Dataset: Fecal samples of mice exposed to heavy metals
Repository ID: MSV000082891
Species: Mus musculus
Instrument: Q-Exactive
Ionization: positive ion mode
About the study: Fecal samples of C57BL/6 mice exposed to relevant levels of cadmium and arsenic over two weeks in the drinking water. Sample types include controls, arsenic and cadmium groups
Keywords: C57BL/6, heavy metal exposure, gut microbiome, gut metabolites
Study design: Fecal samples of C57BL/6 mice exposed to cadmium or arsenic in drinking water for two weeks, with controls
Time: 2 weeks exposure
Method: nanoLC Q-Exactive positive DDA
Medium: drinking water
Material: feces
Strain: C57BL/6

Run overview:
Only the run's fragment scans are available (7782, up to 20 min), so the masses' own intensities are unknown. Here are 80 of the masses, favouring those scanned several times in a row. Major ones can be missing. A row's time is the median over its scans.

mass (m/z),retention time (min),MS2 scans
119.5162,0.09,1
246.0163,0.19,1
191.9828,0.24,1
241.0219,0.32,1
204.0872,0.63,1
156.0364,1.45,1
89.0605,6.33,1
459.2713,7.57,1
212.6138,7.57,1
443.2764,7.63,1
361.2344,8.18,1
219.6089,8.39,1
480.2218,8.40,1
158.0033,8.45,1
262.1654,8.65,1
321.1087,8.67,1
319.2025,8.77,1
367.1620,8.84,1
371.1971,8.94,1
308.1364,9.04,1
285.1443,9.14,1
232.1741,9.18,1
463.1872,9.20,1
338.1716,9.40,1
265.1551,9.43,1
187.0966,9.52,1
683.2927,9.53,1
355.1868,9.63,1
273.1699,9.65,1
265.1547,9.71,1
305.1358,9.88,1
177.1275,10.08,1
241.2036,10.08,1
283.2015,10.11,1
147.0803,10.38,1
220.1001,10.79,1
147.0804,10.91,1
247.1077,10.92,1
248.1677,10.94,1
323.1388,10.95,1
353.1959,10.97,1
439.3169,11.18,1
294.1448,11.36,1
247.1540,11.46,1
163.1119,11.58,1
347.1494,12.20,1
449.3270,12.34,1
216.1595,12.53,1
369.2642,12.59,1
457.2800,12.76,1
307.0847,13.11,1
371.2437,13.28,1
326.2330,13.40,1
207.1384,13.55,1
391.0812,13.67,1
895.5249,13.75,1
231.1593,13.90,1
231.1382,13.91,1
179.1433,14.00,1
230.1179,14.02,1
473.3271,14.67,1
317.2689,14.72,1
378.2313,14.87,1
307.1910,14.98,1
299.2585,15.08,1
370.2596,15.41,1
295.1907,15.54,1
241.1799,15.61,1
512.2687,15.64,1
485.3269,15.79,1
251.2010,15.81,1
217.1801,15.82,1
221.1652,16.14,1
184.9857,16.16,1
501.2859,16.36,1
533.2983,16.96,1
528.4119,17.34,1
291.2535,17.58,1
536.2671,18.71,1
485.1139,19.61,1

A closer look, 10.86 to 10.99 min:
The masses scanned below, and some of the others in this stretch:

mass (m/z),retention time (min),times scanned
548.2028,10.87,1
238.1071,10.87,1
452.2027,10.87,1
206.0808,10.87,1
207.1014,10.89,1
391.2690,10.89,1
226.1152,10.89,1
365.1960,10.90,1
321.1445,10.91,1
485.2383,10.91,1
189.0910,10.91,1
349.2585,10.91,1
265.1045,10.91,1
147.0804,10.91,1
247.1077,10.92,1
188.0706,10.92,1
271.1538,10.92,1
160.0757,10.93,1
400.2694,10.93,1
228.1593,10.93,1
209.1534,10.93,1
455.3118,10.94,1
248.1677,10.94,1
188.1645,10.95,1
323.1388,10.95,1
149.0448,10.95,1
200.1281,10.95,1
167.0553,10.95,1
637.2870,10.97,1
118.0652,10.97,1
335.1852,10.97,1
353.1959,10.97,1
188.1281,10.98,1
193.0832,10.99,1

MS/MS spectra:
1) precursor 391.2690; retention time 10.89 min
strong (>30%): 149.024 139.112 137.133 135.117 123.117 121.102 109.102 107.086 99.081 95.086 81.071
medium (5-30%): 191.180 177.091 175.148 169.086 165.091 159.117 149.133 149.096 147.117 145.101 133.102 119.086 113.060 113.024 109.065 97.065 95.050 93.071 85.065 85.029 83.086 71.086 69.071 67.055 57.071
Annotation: Small ions: 159.117 C12H15+, 149.133 C11H17+, 147.117 C11H15+, 145.101 C11H13+, 137.133 C10H17+, 135.117 C10H15+, 133.102 C10H13+, 123.117 C9H15+, 121.102 C9H13+, 119.086 C9H11+, 113.060 C6H9O2+, 113.024 C5H5O3+, 109.102 C8H13+, 109.065 C7H9O+, 107.086 C8H11+, 99.081 C6H11O+, 97.065 C6H9O+, 95.086 C7H11+, 95.050 C6H7O+, 93.071 C7H9+, 85.065 C5H9O+, 85.029 C4H5O2+, 83.086 C6H11+, 81.071 C6H9+, 71.086 C5H11+, 69.071 C5H9+, 67.055 C5H7+, 57.071 C4H9+.

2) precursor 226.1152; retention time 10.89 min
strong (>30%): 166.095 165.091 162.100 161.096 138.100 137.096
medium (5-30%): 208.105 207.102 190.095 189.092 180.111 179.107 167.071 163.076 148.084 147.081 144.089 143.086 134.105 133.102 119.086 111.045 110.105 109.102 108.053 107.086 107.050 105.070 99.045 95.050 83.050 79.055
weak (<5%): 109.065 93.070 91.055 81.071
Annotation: Ion formula C12H17O4+; adduct and structure open. The selected precursor is its M+1 isotope peak.

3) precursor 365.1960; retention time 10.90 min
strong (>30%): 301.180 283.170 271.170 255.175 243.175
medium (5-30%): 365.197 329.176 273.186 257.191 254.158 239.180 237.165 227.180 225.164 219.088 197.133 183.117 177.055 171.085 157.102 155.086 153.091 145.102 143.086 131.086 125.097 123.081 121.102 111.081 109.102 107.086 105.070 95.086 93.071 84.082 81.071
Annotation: Ion C20H29O6+; neutral C20H28O6, RDBE 7; structure open.
Peak formulas, by exact mass: 365.197 = C20H29O6+ (precursor); 329.176 = C20H25O4+ (2 H2O lost); 301.180 = C19H25O3+ (CH2O2 + H2O lost); 283.170 = C19H23O2+; 273.186 = C18H25O2+ (C2H4O4 lost); 271.170 = C18H23O2+ (C2H6O4 lost); 257.191 = C18H25O+ (C2H4O5 lost); 255.175 = C18H23O+ (C2H6O5 lost); 243.175 = C17H23O+ (C3H6O5 lost); 239.180 = C18H23+ (C2H6O6 lost); 237.165 = C18H21+; 227.180 = C17H23+ (C3H6O6 lost); 225.164 = C17H21+ (C3H8O6 lost); 219.088 = C9H15O6+ (C11H14 lost); 197.133 = C15H17+ (C5H12O6 lost); 183.117 = C14H15+ (C6H14O6 lost); 177.055 = C10H9O3+ (C10H20O3 lost); 157.102 = C12H13+; 155.086 = C12H11+; 153.091 = C9H13O2+; 145.102 = C11H13+; 143.086 = C11H11+; 131.086 = C10H11+; 125.097 = C8H13O+; 123.081 = C8H11O+; 121.102 = C9H13+; 111.081 = C7H11O+; 109.102 = C8H13+; 107.086 = C8H11+; 105.070 = C8H9+; 95.086 = C7H11+; 93.071 = C7H9+; 81.071 = C6H9+

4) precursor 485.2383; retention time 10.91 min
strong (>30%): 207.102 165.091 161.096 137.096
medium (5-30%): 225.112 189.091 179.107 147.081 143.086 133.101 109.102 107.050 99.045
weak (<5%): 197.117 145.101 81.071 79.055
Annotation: Ion formula C24H37O10+; adduct and structure open.
Peak formulas, by exact mass: 225.112 = C12H17O4+; 207.102 = C12H15O3+; 189.091 = C12H13O2+; 179.107 = C11H15O2+; 165.091 = C10H13O2+; 161.096 = C11H13O+; 147.081 = C10H11O+; 143.086 = C11H11+; 137.096 = C9H13O+; 133.101 = C10H13+; 109.102 = C8H13+; 107.050 = C7H7O+; 99.045 = C5H7O2+

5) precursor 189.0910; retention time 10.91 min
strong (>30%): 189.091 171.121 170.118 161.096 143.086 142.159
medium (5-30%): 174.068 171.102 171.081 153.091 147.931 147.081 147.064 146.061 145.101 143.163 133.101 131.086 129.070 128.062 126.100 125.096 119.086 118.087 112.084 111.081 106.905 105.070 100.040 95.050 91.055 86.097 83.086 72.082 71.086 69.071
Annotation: Ion formula C12H13O2+; adduct and structure open. A better scan would help confirm this.

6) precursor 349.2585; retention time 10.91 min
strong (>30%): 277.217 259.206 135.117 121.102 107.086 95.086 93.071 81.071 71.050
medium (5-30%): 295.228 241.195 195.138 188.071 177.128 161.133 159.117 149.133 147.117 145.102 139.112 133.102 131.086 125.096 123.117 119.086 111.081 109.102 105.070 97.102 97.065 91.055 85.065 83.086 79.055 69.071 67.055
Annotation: Ion C18H37O6+, likely [M+H]+ of C18H36O6; structure open. Class: Fatty Acyls.
Chance of each structure for C18H36O6 [M+H]+: 9,10,12,13-Tetrahydroxyoctadecanoic acid, CCCCCC(O)C(O)CC(O)C(O)CCCCCCCC(=O)O: 0.19; O=C(O)CCCCCCCC(O)CCC(O)C(O)CCCCCO (in silico): 0.05; none of these: 0.76
Peak formulas, by exact mass: 295.228 = C18H31O3+ (3 H2O lost); 277.217 = C18H29O2+; 259.206 = C18H27O+; 177.128 = C12H17O+; 161.133 = C12H17+; 159.117 = C12H15+; 149.133 = C11H17+; 147.117 = C11H15+; 145.102 = C11H13+; 139.112 = C9H15O+; 135.117 = C10H15+; 133.102 = C10H13+; 131.086 = C10H11+; 125.096 = C8H13O+; 123.117 = C9H15+; 121.102 = C9H13+; 119.086 = C9H11+; 111.081 = C7H11O+; 109.102 = C8H13+; 107.086 = C8H11+; 105.070 = C8H9+; 97.102 = C7H13+; 97.065 = C6H9O+; 95.086 = C7H11+; 93.071 = C7H9+; 91.055 = C7H7+; 85.065 = C5H9O+; 83.086 = C6H11+; 81.071 = C6H9+; 79.055 = C6H7+; 71.050 = C4H7O+; 69.071 = C5H9+; 67.055 = C5H7+

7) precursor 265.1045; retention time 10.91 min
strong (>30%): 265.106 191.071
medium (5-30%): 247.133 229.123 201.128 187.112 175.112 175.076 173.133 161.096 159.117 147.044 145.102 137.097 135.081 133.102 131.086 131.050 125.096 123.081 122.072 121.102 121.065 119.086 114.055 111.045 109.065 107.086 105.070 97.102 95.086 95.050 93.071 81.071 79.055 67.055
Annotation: Tentative composition C12H18NaO5+. A better scan would help confirm this.
Peak formulas, by exact mass: 265.106 = C12H18NaO5+ (precursor); 191.071 = C11H11O3+; 175.076 = C11H11O2+; 161.096 = C11H13O+; 147.044 = C9H7O2+; 145.102 = C11H13+; 137.097 = C9H13O+ (C3H5NaO4 lost); 135.081 = C9H11O+ (C3H7NaO4 lost); 133.102 = C10H13+ (C2H5NaO5 lost); 131.086 = C10H11+; 131.050 = C9H7O+; 125.096 = C8H13O+ (C4H5NaO4 lost); 123.081 = C8H11O+ (C4H7NaO4 lost); 121.102 = C9H13+ (C3H5NaO5 lost); 121.065 = C8H9O+ (C4H9NaO4 lost); 119.086 = C9H11+ (C3H7NaO5 lost); 111.045 = C6H7O2+ (C6H11NaO3 lost); 109.065 = C7H9O+ (C5H9NaO4 lost); 107.086 = C8H11+ (C4H7NaO5 lost); 105.070 = C8H9+ (C4H9NaO5 lost); 97.102 = C7H13+ (C5H5NaO5 lost); 95.086 = C7H11+ (C5H7NaO5 lost); 95.050 = C6H7O+ (C6H11NaO4 lost); 93.071 = C7H9+ (C5H9NaO5 lost); 81.071 = C6H9+ (C6H9NaO5 lost); 79.055 = C6H7+ (C6H11NaO5 lost); 67.055 = C5H7+ (C7H11NaO5 lost)

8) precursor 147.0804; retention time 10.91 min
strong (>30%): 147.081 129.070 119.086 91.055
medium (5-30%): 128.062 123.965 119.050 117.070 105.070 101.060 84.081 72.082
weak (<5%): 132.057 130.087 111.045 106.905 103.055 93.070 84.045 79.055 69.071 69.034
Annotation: Mass differences fit H2O to 129.070, CO to 119.086, C2H4 to 119.050, CH2O to 117.070. Small ions: 129.070 C10H9+, 119.086 C9H11+, 117.070 C9H9+, 105.070 C8H9+, 91.055 C7H7+, 84.081 C5H10N+, 72.082 C4H10N+, 69.034 C4H5O+.

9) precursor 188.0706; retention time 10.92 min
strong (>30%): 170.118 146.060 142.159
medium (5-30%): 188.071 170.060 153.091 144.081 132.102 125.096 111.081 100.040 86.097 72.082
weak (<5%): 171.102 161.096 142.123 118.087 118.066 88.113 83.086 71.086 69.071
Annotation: Tentative composition C11H10NO2+. A better scan would help confirm this. Much of the strong signal is not assigned to this ion.

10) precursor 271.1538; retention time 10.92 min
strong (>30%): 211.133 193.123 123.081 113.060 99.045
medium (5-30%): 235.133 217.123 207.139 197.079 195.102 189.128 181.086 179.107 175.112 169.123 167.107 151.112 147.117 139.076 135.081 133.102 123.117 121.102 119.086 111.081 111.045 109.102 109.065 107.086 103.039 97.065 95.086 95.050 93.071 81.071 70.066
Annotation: Mass differences fit 2 H2O to 235.133, 3 H2O to 217.123, C2H4O2 to 211.133, C6H10O5 to 109.102. Small ions: 147.117 C11H15+, 133.102 C10H13+, 123.117 C9H15+, 123.081 C8H11O+, 121.102 C9H13+, 119.086 C9H11+, 113.060 C6H9O2+, 111.081 C7H11O+, 111.045 C6H7O2+, 109.102 C8H13+, 109.065 C7H9O+, 107.086 C8H11+, 103.039 C4H7O3+, 99.045 C5H7O2+, 97.065 C6H9O+, 95.086 C7H11+, 95.050 C6H7O+, 93.071 C7H9+, 81.071 C6H9+, 70.066 C4H8N+.

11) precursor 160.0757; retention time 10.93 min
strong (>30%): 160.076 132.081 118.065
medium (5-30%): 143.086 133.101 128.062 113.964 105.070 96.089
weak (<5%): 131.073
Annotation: Ion formula C10H10NO+; adduct and structure open. Class: Indoles and derivatives. May be an in-source fragment.
Peak formulas, by exact mass: 160.076 = C10H10NO+ (precursor); 132.081 = C9H10N+ (CO lost); 118.065 = C8H8N+ (C2H2O lost); 105.070 = C8H9+ (C2HNO lost)

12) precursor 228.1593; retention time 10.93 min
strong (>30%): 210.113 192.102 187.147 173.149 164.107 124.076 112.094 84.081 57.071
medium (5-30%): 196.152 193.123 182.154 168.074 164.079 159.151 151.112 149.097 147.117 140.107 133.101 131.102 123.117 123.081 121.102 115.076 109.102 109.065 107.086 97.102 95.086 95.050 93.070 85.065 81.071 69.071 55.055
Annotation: Tentative composition C12H22NO3+. A better scan would help confirm this.
Peak formulas, by exact mass: 193.123 = C12H17O2+ (H2O + NH3 lost); 182.154 = C11H20NO+ (CH2O2 lost); 164.107 = C10H14NO+; 151.112 = C10H15O+ (C2H7NO2 lost); 149.097 = C10H13O+; 147.117 = C11H15+; 133.101 = C10H13+; 123.117 = C9H15+ (C3H7NO3 lost); 123.081 = C8H11O+ (C4H11NO2 lost); 121.102 = C9H13+ (C3H9NO3 lost); 115.076 = C6H11O2+ (C6H11NO lost); 109.102 = C8H13+ (C4H9NO3 lost); 109.065 = C7H9O+ (C5H13NO2 lost); 107.086 = C8H11+ (C4H11NO3 lost); 97.102 = C7H13+ (C5H9NO3 lost); 95.086 = C7H11+ (C5H11NO3 lost); 95.050 = C6H7O+ (C6H15NO2 lost); 93.070 = C7H9+ (C5H13NO3 lost); 85.065 = C5H9O+ (C7H13NO2 lost); 81.071 = C6H9+ (C6H13NO3 lost); 69.071 = C5H9+ (C7H13NO3 lost); 57.071 = C4H9+ (C8H13NO3 lost); 55.055 = C4H7+ (C8H15NO3 lost)

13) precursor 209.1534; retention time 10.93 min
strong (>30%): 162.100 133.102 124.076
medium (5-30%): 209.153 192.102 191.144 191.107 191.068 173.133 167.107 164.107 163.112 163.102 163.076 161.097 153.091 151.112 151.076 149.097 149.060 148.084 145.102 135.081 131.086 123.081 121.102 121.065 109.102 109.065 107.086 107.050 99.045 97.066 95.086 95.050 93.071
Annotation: Ion C13H21O2+, likely [M+H]+ of C13H20O2; structure open.
Peak formulas, by exact mass: 209.153 = C13H21O2+ (precursor); 191.144 = C13H19O+ (H2O lost); 173.133 = C13H17+ (2 H2O lost); 167.107 = C10H15O2+ (C3H6 lost); 163.112 = C11H15O+ (C2H6O lost); 161.097 = C11H13O+; 153.091 = C9H13O2+ (C4H8 lost); 151.112 = C10H15O+ (C3H6O lost); 151.076 = C9H11O2+ (C4H10 lost); 149.097 = C10H13O+ (C3H8O lost); 145.102 = C11H13+; 135.081 = C9H11O+ (C4H10O lost); 133.102 = C10H13+ (C3H8O2 lost); 131.086 = C10H11+; 123.081 = C8H11O+ (C5H10O lost); 121.102 = C9H13+ (C4H8O2 lost); 121.065 = C8H9O+ (C5H12O lost); 109.102 = C8H13+ (C5H8O2 lost); 109.065 = C7H9O+ (C6H12O lost); 107.086 = C8H11+ (C5H10O2 lost); 107.050 = C7H7O+ (C6H14O lost); 99.045 = C5H7O2+ (C8H14 lost); 97.066 = C6H9O+ (C7H12O lost); 95.086 = C7H11+ (C6H10O2 lost); 95.050 = C6H7O+ (C7H14O lost); 93.071 = C7H9+ (C6H12O2 lost)

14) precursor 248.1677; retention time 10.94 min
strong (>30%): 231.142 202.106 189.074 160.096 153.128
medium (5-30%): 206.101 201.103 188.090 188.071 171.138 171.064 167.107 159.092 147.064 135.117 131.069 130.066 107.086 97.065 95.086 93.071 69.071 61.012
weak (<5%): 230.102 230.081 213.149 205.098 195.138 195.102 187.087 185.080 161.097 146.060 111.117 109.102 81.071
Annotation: Tentative composition C12H26NO2S+. A better scan would help confirm this. Much of the strong signal is not assigned to this ion.

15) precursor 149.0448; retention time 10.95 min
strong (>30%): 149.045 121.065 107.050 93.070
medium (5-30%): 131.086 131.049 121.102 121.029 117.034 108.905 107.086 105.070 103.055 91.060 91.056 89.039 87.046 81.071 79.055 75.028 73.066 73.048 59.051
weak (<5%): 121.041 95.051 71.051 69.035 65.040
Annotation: Small ions: 89.039 C7H5+, 79.055 C6H7+.

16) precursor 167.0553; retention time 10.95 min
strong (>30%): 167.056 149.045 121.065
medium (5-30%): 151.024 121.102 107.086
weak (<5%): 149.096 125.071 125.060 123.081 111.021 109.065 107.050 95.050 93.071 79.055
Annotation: Reads as siloxane background ion.

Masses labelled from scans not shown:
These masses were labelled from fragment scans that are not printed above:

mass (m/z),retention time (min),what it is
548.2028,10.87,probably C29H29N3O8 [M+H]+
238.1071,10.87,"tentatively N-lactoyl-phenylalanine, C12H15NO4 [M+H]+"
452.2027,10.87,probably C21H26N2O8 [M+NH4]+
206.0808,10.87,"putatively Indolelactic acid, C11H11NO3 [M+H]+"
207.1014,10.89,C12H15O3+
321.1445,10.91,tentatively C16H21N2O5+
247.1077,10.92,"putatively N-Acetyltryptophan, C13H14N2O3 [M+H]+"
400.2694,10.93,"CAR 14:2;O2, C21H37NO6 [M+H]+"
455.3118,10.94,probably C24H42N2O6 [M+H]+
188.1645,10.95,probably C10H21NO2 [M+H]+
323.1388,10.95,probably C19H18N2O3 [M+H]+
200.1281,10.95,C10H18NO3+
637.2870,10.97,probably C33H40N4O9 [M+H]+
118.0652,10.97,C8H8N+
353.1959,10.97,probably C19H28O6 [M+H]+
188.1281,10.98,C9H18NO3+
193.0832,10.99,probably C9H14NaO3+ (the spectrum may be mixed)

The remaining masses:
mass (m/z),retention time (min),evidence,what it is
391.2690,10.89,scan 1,not assigned
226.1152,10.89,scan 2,perhaps an isotope peak of C12H17O4+
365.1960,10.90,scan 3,C20H29O6+
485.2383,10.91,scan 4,C24H37O10+
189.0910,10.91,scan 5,probably C12H13O2+
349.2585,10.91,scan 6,probably C18H36O6 [M+H]+
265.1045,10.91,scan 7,tentatively C12H18NaO5+
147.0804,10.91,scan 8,not assigned
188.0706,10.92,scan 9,tentatively C11H10NO2+ (the spectrum may be mixed)
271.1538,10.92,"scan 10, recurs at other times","not assigned (perhaps background, or a peak's tail)"
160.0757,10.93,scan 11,C10H10NO+
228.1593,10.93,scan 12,tentatively C12H22NO3+
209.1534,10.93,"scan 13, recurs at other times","probably C13H20O2 [M+H]+ (perhaps background, or a peak's tail)"
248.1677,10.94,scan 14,tentatively C12H26NO2S+ (the spectrum may be mixed)
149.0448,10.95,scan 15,not assigned
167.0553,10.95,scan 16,probably a siloxane background ion
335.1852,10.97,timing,probably [M+H-H2O]+ of the molecule that gives 353.1959 (C19H28O6)

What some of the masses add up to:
- At 10.97 min, 2 masses probably come from one molecule, C19H28O6: 353.1959 [M+H]+ and 335.1852 [M+H-H2O]+.